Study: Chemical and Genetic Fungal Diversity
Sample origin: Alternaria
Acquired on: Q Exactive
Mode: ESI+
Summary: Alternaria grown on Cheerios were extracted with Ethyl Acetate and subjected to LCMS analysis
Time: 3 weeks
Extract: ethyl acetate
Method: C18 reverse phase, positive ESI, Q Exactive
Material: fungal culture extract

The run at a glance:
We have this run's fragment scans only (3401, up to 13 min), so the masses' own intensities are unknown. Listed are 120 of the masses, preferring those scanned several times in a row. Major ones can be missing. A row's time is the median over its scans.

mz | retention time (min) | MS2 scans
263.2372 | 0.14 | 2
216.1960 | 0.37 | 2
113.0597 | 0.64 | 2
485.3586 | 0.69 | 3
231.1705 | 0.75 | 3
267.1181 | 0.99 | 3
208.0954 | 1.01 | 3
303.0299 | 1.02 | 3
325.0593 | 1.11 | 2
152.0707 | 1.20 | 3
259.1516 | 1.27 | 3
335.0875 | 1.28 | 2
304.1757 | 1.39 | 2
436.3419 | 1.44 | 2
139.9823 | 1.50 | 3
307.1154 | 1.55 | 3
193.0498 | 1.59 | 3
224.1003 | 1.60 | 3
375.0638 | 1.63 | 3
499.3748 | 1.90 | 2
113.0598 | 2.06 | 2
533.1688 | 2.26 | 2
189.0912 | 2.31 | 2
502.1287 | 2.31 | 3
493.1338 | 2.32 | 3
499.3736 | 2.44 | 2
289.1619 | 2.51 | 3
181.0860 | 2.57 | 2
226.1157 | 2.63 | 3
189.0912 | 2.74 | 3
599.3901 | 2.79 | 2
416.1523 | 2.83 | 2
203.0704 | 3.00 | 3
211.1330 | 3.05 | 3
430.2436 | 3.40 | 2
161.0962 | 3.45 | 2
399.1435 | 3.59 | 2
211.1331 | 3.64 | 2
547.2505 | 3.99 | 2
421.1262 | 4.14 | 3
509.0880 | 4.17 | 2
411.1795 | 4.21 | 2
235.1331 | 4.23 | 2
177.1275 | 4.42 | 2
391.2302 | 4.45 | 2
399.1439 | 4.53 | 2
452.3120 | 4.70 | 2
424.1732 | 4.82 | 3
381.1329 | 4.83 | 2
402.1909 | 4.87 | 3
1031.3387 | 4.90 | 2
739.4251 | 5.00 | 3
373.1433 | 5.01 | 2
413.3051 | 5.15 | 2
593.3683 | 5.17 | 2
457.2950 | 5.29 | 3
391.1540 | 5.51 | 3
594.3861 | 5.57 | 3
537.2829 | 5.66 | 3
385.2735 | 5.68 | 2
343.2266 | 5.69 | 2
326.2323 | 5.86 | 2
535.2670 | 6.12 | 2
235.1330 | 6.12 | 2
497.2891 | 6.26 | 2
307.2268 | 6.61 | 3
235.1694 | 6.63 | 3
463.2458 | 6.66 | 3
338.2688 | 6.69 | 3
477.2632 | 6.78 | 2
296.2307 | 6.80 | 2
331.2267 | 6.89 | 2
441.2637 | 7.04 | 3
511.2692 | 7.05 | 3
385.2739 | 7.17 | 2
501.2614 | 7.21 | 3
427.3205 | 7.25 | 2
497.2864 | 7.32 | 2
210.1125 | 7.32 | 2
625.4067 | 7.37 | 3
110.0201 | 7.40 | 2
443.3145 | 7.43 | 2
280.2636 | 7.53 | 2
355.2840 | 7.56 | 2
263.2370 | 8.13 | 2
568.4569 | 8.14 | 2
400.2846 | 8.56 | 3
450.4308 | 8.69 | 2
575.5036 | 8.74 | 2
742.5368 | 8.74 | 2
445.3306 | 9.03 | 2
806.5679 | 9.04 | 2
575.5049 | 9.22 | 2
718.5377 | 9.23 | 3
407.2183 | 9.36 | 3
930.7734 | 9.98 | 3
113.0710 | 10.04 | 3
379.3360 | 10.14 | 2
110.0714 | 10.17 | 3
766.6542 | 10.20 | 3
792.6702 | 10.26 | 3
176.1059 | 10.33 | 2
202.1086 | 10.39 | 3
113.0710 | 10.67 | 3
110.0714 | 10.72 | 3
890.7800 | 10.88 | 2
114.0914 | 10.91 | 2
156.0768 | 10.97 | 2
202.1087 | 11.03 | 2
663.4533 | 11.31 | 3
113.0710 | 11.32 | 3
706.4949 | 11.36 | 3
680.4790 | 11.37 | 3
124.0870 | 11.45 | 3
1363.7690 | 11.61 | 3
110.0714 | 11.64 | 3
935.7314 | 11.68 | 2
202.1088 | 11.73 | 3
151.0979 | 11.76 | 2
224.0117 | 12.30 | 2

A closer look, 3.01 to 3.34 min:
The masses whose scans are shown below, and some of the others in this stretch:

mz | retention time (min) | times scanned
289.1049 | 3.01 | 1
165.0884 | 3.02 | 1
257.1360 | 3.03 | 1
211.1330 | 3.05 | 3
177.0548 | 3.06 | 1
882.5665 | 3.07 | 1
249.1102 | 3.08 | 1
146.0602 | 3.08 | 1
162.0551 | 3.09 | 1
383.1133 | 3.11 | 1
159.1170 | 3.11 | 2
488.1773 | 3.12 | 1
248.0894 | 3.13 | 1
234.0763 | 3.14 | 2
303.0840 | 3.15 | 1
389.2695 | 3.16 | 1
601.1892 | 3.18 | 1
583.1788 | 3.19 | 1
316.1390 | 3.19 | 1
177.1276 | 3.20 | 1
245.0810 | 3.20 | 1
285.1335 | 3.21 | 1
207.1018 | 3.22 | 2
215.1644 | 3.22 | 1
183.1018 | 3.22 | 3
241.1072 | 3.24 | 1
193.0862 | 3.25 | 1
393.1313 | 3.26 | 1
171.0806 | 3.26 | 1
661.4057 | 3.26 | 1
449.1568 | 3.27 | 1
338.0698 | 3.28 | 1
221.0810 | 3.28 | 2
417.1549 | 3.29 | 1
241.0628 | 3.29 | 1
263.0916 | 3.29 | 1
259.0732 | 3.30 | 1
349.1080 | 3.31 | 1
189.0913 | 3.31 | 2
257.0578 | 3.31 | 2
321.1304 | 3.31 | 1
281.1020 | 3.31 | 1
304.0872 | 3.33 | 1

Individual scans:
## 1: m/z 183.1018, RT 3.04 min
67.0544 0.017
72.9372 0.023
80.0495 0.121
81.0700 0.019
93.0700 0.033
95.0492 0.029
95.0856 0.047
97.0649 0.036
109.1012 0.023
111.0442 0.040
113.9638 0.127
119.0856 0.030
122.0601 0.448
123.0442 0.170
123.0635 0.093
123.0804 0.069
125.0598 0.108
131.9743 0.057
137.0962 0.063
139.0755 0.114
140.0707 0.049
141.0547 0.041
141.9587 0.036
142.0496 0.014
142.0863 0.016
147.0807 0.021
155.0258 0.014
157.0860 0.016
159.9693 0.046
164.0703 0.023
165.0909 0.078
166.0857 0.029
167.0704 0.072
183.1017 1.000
C10H15O3+; most likely C10H14O3 as [M+H]+. No structure assigned.

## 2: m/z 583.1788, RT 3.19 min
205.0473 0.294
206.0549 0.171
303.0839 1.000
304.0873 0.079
The ion is C28H32NaO12+.
Peak assignments: 303.0839: C14H16NaO6+; 206.0549: C9H11NaO4+•; 205.0473: C9H10NaO4+

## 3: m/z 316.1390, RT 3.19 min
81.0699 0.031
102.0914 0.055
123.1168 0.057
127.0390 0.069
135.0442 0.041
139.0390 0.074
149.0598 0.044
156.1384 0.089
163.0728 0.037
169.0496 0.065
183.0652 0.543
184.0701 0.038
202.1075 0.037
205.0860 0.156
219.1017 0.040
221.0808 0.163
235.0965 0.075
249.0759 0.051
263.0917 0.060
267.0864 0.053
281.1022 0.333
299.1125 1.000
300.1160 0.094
The ion is C14H22NO7+.
Peak assignments: 299.1125: C14H19O7+ (NH3 lost); 281.1022: C14H17O6+ (H2O + NH3 lost); 267.0864: C13H15O6+; 263.0917: C14H15O5+ (2 H2O + NH3 lost); 249.0759: C13H13O5+; 235.0965: C13H15O4+; 221.0808: C12H13O4+; 205.0860: C12H13O3+; 183.0652: C9H11O4+; 169.0496: C8H9O4+; 156.1384: C9H18NO+; 149.0598: C9H9O2+; 139.0390: C7H7O3+; 135.0442: C8H7O2+; 127.0390: C6H7O3+; 123.1168: C9H15+

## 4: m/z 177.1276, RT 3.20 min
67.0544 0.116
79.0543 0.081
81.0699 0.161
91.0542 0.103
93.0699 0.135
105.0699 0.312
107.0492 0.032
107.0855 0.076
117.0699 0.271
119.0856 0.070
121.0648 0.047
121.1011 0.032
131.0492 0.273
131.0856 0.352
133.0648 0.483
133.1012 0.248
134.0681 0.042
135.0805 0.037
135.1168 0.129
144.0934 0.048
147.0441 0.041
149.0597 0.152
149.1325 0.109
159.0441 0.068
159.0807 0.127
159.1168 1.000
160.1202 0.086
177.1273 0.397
The ion is C12H17O+.
Peak assignments: 177.1273: precursor; 159.1168: C12H15+ (H2O lost); 149.1325: C11H17+ (CO lost); 135.1168: C10H15+ (C2H2O lost); 133.1012: C10H13+ (C2H4O lost); 133.0648: C9H9O+ (C3H8 lost); 131.0856: C10H11+ (C2H6O lost); 121.0648: C8H9O+ (C4H8 lost); 119.0856: C9H11+ (C3H6O lost); 117.0699: C9H9+ (C3H8O lost); 107.0855: C8H11+ (C4H6O lost); 105.0699: C8H9+ (C4H8O lost); 93.0699: C7H9+ (C5H8O lost); 91.0542: C7H7+ (C5H10O lost); 81.0699: C6H9+ (C6H8O lost); 79.0543: C6H7+ (C6H10O lost); 67.0544: C5H7+

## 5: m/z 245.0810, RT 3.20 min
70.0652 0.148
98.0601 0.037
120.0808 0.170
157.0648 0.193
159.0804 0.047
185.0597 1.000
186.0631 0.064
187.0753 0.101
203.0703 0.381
Formula only (level 4): C14H12O4, [M+H]+.
Peak assignments: 203.0703: C12H11O3+ (C2H2O lost); 187.0753: C12H11O2+ (C2H2O2 lost); 185.0597: C12H9O2+ (C2H4O2 lost); 159.0804: C11H11O+ (C3H2O3 lost); 157.0648: C11H9O+ (C3H4O3 lost)

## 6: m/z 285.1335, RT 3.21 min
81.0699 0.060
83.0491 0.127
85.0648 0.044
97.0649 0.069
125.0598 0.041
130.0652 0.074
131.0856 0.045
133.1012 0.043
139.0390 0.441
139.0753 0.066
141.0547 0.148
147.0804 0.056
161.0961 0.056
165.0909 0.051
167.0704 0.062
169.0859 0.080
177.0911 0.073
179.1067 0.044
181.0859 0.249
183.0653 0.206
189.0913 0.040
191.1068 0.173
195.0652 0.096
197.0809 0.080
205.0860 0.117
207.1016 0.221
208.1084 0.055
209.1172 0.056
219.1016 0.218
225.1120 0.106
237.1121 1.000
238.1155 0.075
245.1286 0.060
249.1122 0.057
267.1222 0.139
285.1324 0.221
C14H21O6+; most likely C14H20O6 as [M+H]+. No structure assigned. Class: Pyrans.
Peak assignments: 285.1324: precursor; 267.1222: C14H19O5+ (H2O lost); 249.1122: C14H17O4+ (2 H2O lost); 237.1121: C13H17O4+ (CH4O2 lost); 225.1120: C12H17O4+ (C2H4O2 lost); 219.1016: C13H15O3+; 209.1172: C12H17O3+ (C2H4O3 lost); 207.1016: C12H15O3+ (C2H6O3 lost); 205.0860: C12H13O3+; 197.0809: C10H13O4+ (C4H8O2 lost); 195.0652: C10H11O4+ (C4H10O2 lost); 191.1068: C12H15O2+ (C2H6O4 lost); 189.0913: C12H13O2+; 183.0653: C9H11O4+; 181.0859: C10H13O3+; 179.1067: C11H15O2+; 177.0911: C11H13O2+; 169.0859: C9H13O3+; 167.0704: C9H11O3+; 165.0909: C10H13O2+; 161.0961: C11H13O+; 147.0804: C10H11O+; 141.0547: C7H9O3+; 139.0753: C8H11O2+; 139.0390: C7H7O3+; 133.1012: C10H13+; 131.0856: C10H11+; 125.0598: C7H9O2+; 97.0649: C6H9O+; 85.0648: C5H9O+; 83.0491: C5H7O+; 81.0699: C6H9+

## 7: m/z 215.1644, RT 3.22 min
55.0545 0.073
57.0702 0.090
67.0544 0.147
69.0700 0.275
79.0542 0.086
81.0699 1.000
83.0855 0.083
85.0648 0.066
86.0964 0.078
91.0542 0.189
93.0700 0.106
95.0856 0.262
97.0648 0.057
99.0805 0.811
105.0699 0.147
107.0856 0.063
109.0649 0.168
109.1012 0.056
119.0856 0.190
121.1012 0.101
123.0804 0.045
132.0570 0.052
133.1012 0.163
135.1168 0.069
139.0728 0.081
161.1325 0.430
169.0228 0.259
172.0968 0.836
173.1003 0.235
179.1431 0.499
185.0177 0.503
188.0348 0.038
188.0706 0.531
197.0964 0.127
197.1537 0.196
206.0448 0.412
C12H23O3+; most likely C12H22O3 as [M+H]+. No structure assigned.
Peak assignments: 197.1537: C12H21O2+ (H2O lost); 179.1431: C12H19O+ (2 H2O lost); 161.1325: C12H17+ (3 H2O lost); 135.1168: C10H15+; 133.1012: C10H13+; 121.1012: C9H13+; 119.0856: C9H11+; 109.1012: C8H13+; 109.0649: C7H9O+; 107.0856: C8H11+; 105.0699: C8H9+; 99.0805: C6H11O+; 97.0648: C6H9O+; 95.0856: C7H11+; 93.0700: C7H9+; 91.0542: C7H7+; 85.0648: C5H9O+; 83.0855: C6H11+; 81.0699: C6H9+; 79.0542: C6H7+; 69.0700: C5H9+; 67.0544: C5H7+; 57.0702: C4H9+; 55.0545: C4H7+

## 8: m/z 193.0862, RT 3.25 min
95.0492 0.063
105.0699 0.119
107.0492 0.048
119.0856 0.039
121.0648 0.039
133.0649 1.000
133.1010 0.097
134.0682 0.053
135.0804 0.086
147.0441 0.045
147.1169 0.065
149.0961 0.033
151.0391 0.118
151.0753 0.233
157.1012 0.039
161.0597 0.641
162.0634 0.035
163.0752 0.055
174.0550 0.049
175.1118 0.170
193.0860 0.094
The ion is C11H13O3+.
Peak assignments: 193.0860: precursor; 163.0752: C10H11O2+ (CH2O lost); 161.0597: C10H9O2+ (CH4O lost); 151.0753: C9H11O2+ (C2H2O lost); 151.0391: C8H7O3+ (C3H6 lost); 147.0441: C9H7O2+ (C2H6O lost); 135.0804: C9H11O+ (C2H2O2 lost); 133.0649: C9H9O+ (C2H4O2 lost); 107.0492: C7H7O+ (C4H6O2 lost); 105.0699: C8H9+ (C3H4O3 lost); 95.0492: C6H7O+ (C5H6O2 lost)

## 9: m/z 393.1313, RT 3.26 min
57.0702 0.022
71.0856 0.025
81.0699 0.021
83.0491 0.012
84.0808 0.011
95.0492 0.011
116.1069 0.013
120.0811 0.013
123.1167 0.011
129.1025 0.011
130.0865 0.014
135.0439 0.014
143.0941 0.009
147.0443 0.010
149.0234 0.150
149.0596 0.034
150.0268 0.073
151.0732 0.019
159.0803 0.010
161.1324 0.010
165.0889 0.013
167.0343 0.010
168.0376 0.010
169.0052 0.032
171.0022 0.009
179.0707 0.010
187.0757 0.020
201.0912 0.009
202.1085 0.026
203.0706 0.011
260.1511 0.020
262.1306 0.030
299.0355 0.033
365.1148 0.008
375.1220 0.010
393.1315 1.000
Best ion formula, uncertain: C21H22NaO6+.
Peak assignments: 393.1315: precursor; 203.0706: C12H11O3+; 201.0912: C13H13O2+; 187.0757: C12H11O2+; 179.0707: C10H11O3+; 167.0343: C8H7O4+; 165.0889: C8H14NaO2+; 161.1324: C12H17+; 159.0803: C11H11O+; 151.0732: C7H12NaO2+; 149.0596: C9H9O2+; 149.0234: C8H5O3+; 147.0443: C9H7O2+; 135.0439: C8H7O2+; 123.1167: C9H15+; 95.0492: C6H7O+; 83.0491: C5H7O+; 81.0699: C6H9+; 71.0856: C5H11+; 57.0702: C4H9+

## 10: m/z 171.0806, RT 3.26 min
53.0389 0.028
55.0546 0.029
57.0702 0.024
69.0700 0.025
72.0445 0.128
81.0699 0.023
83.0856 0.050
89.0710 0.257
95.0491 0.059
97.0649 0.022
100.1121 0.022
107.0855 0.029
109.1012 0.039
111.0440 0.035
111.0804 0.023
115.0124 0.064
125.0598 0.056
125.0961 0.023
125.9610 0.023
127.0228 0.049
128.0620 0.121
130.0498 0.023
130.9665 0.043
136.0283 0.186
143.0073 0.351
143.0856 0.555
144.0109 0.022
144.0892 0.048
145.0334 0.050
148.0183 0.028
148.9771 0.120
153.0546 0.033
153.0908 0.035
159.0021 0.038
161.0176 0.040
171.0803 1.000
C12H11O+; most likely C12H10O as [M+H]+. No structure assigned.

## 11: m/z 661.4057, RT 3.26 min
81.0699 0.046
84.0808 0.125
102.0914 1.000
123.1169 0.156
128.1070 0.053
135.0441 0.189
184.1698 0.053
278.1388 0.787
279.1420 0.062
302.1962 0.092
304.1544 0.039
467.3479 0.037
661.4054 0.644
Best ion formula, uncertain: C36H57N2O9+.
Peak assignments: 661.4054: precursor; 302.1962: C15H28NO5+; 278.1388: C15H20NO4+; 184.1698: C11H22NO+; 135.0441: C8H7O2+; 128.1070: C7H14NO+; 123.1169: C9H15+; 102.0914: C5H12NO+; 84.0808: C5H10N+; 81.0699: C6H9+

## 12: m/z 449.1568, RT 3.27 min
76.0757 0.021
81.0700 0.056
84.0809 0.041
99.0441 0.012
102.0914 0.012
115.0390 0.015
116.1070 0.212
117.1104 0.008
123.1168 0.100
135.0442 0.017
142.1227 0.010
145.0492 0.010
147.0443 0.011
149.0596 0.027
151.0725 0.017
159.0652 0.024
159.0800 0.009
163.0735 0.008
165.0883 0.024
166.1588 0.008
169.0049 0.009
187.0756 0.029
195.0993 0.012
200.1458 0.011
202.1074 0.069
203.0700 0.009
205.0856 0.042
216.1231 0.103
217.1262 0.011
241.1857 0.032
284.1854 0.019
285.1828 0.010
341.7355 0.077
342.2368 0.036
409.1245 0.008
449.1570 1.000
Small ions: 159.0652 C7H11O4+, 123.1168 C9H15+, 116.1070 C6H14NO+, 115.0390 C5H7O3+, 102.0914 C5H12NO+, 99.0441 C5H7O2+, 84.0809 C5H10N+, 81.0700 C6H9+, 76.0757 C3H10NO+. Tentative formulas, best first: C22H29N2O4S2+, score 0.18.

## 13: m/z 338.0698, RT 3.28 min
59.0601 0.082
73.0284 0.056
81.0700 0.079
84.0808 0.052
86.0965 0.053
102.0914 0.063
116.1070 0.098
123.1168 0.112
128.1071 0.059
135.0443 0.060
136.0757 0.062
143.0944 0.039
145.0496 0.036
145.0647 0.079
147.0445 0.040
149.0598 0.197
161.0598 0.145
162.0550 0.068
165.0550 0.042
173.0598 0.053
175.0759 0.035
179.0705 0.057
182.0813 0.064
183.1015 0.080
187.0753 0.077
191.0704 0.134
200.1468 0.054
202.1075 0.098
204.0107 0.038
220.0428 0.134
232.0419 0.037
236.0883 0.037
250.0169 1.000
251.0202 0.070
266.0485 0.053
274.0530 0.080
Best ion formula, uncertain: C15H16NO6S+.
Peak assignments: 274.0530: C14H12NO3S+ (CH2O2 + H2O lost); 266.0485: C12H12NO4S+ (C3H4O2 lost); 250.0169: C11H8NO4S+ (C4H8O2 lost); 220.0428: C11H10NO2S+; 191.0704: C11H11O3+; 187.0753: C12H11O2+; 182.0813: C9H12NO3+; 179.0705: C10H11O3+; 173.0598: C11H9O2+; 165.0550: C9H9O3+; 162.0550: C9H8NO2+; 161.0598: C10H9O2+; 149.0598: C9H9O2+; 147.0445: C9H7O2+; 145.0647: C10H9O+; 136.0757: C8H10NO+; 135.0443: C8H7O2+; 84.0808: C5H10N+; 81.0700: C6H9+; 73.0284: C3H5O2+

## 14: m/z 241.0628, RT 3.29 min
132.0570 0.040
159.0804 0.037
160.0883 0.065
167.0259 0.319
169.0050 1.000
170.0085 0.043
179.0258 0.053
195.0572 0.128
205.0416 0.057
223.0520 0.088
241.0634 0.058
The ion is C12H14ClO3+.
Peak assignments: 241.0634: precursor; 223.0520: C12H12ClO2+ (H2O lost); 205.0416: C12H10ClO+ (2 H2O lost); 195.0572: C11H12ClO+ (CH2O2 lost); 179.0258: C10H8ClO+ (C2H6O2 lost); 169.0050: C8H6ClO2+ (C4H8O lost); 167.0259: C9H8ClO+ (C3H6O2 lost)

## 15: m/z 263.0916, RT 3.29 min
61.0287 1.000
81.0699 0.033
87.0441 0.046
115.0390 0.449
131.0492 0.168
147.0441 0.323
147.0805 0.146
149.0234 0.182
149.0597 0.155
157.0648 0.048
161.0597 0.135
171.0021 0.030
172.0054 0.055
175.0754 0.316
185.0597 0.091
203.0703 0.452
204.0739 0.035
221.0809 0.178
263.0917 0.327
The ion is C14H15O5+.
Peak assignments: 263.0917: precursor; 221.0809: C12H13O4+ (C2H2O lost); 203.0703: C12H11O3+ (C2H4O2 lost); 185.0597: C12H9O2+ (C2H6O3 lost); 175.0754: C11H11O2+ (C3H4O3 lost); 161.0597: C10H9O2+; 157.0648: C11H9O+; 149.0597: C9H9O2+; 149.0234: C8H5O3+; 147.0805: C10H11O+; 147.0441: C9H7O2+; 131.0492: C9H7O+; 115.0390: C5H7O3+; 87.0441: C4H7O2+; 61.0287: C2H5O2+

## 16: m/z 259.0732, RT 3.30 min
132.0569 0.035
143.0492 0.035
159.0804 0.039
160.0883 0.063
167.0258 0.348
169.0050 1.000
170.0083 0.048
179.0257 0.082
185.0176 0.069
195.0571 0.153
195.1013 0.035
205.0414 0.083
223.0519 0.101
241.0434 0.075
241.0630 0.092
C12H16ClO4+; most likely C12H15ClO4 as [M+H]+. No structure assigned.
Possible structures for C12H15ClO4 [M+H]+ (probability): CC(O)C(O)CC1OCc2c1ccc(Cl)c2O (in silico), p=13%; something else, p=87%
Peak assignments: 241.0630: C12H14ClO3+ (H2O lost); 223.0519: C12H12ClO2+ (2 H2O lost); 205.0414: C12H10ClO+ (3 H2O lost); 195.0571: C11H12ClO+ (CH2O2 + H2O lost); 179.0257: C10H8ClO+; 169.0050: C8H6ClO2+ (C4H10O2 lost); 167.0258: C9H8ClO+ (C3H8O3 lost)

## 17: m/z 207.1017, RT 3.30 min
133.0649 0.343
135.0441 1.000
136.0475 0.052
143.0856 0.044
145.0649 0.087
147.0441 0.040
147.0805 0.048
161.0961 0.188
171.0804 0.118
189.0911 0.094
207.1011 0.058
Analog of 8-hydroxy-3-[(2S)-2-hydroxypropyl]-6-methoxyisochromen-1-one (COc1cc(O)c2c(=O)oc(CC(C)O)cc2c1); mass difference -43.9898, -CO2. Formula C12H14O3, [M+H]+. The formula is firmer than the structure.
Peak assignments: 207.1011: precursor; 189.0911: C12H13O2+ (H2O lost); 171.0804: C12H11O+ (2 H2O lost); 161.0961: C11H13O+ (CH2O2 lost); 147.0805: C10H11O+ (C2H4O2 lost); 147.0441: C9H7O2+ (C3H8O lost); 145.0649: C10H9O+ (C2H6O2 lost); 143.0856: C11H11+ (CH2O2 + H2O lost); 135.0441: C8H7O2+ (C4H8O lost); 133.0649: C9H9O+ (C3H6O2 lost)

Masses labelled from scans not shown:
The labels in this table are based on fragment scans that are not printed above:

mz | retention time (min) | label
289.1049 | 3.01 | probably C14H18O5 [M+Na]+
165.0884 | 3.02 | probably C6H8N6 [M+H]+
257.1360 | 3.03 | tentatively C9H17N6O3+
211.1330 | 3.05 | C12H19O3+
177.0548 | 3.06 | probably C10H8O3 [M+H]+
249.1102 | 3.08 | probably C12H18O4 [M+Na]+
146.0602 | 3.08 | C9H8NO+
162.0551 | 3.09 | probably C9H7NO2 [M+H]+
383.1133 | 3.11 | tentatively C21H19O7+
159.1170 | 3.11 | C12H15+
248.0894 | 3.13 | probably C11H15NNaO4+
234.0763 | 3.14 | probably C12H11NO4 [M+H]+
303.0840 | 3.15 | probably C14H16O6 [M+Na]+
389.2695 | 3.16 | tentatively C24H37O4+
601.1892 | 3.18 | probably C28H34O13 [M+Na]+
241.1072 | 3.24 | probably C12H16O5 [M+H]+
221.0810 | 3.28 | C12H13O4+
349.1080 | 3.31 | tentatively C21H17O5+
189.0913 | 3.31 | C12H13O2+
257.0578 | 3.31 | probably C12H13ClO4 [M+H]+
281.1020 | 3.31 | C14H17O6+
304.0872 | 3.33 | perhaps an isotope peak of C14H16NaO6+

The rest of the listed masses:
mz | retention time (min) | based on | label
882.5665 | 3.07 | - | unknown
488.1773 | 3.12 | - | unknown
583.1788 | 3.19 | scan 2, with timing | probably [2M+Na]+ of the molecule that gives 303.0840 (C14H16O6)
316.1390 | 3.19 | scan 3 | C14H22NO7+
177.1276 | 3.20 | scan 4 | C12H17O+
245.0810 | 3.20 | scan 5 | probably C14H12O4 [M+H]+
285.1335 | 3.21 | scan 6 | probably C14H20O6 [M+H]+
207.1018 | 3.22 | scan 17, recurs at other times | probably C12H14O3 [M+H]+ (perhaps background, or a peak's tail)
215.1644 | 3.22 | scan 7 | probably C12H22O3 [M+H]+
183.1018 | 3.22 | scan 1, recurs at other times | probably C10H14O3 [M+H]+ (perhaps background, or a peak's tail)
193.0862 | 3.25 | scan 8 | C11H13O3+
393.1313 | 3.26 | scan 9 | tentatively C21H22NaO6+
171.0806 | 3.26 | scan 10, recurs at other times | probably C12H10O [M+H]+ (perhaps background, or a peak's tail)
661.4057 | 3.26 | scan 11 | tentatively C36H57N2O9+
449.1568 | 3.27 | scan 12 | unknown
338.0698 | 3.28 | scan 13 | tentatively C15H16NO6S+
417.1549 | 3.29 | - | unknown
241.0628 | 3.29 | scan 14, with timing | probably [M+H-H2O]+ of the molecule that gives 259.0732 (C12H15ClO4)
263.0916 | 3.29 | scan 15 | C14H15O5+
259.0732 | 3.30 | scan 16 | probably C12H15ClO4 [M+H]+
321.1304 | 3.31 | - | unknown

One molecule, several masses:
- At 3.15 min, 2 masses probably come from one molecule, C14H16O6: 303.0840 [M+Na]+ and 583.1788 [2M+Na]+.
- At 3.30 min, 2 masses probably come from one molecule, C12H15ClO4: 259.0732 [M+H]+ and 241.0628 [M+H-H2O]+.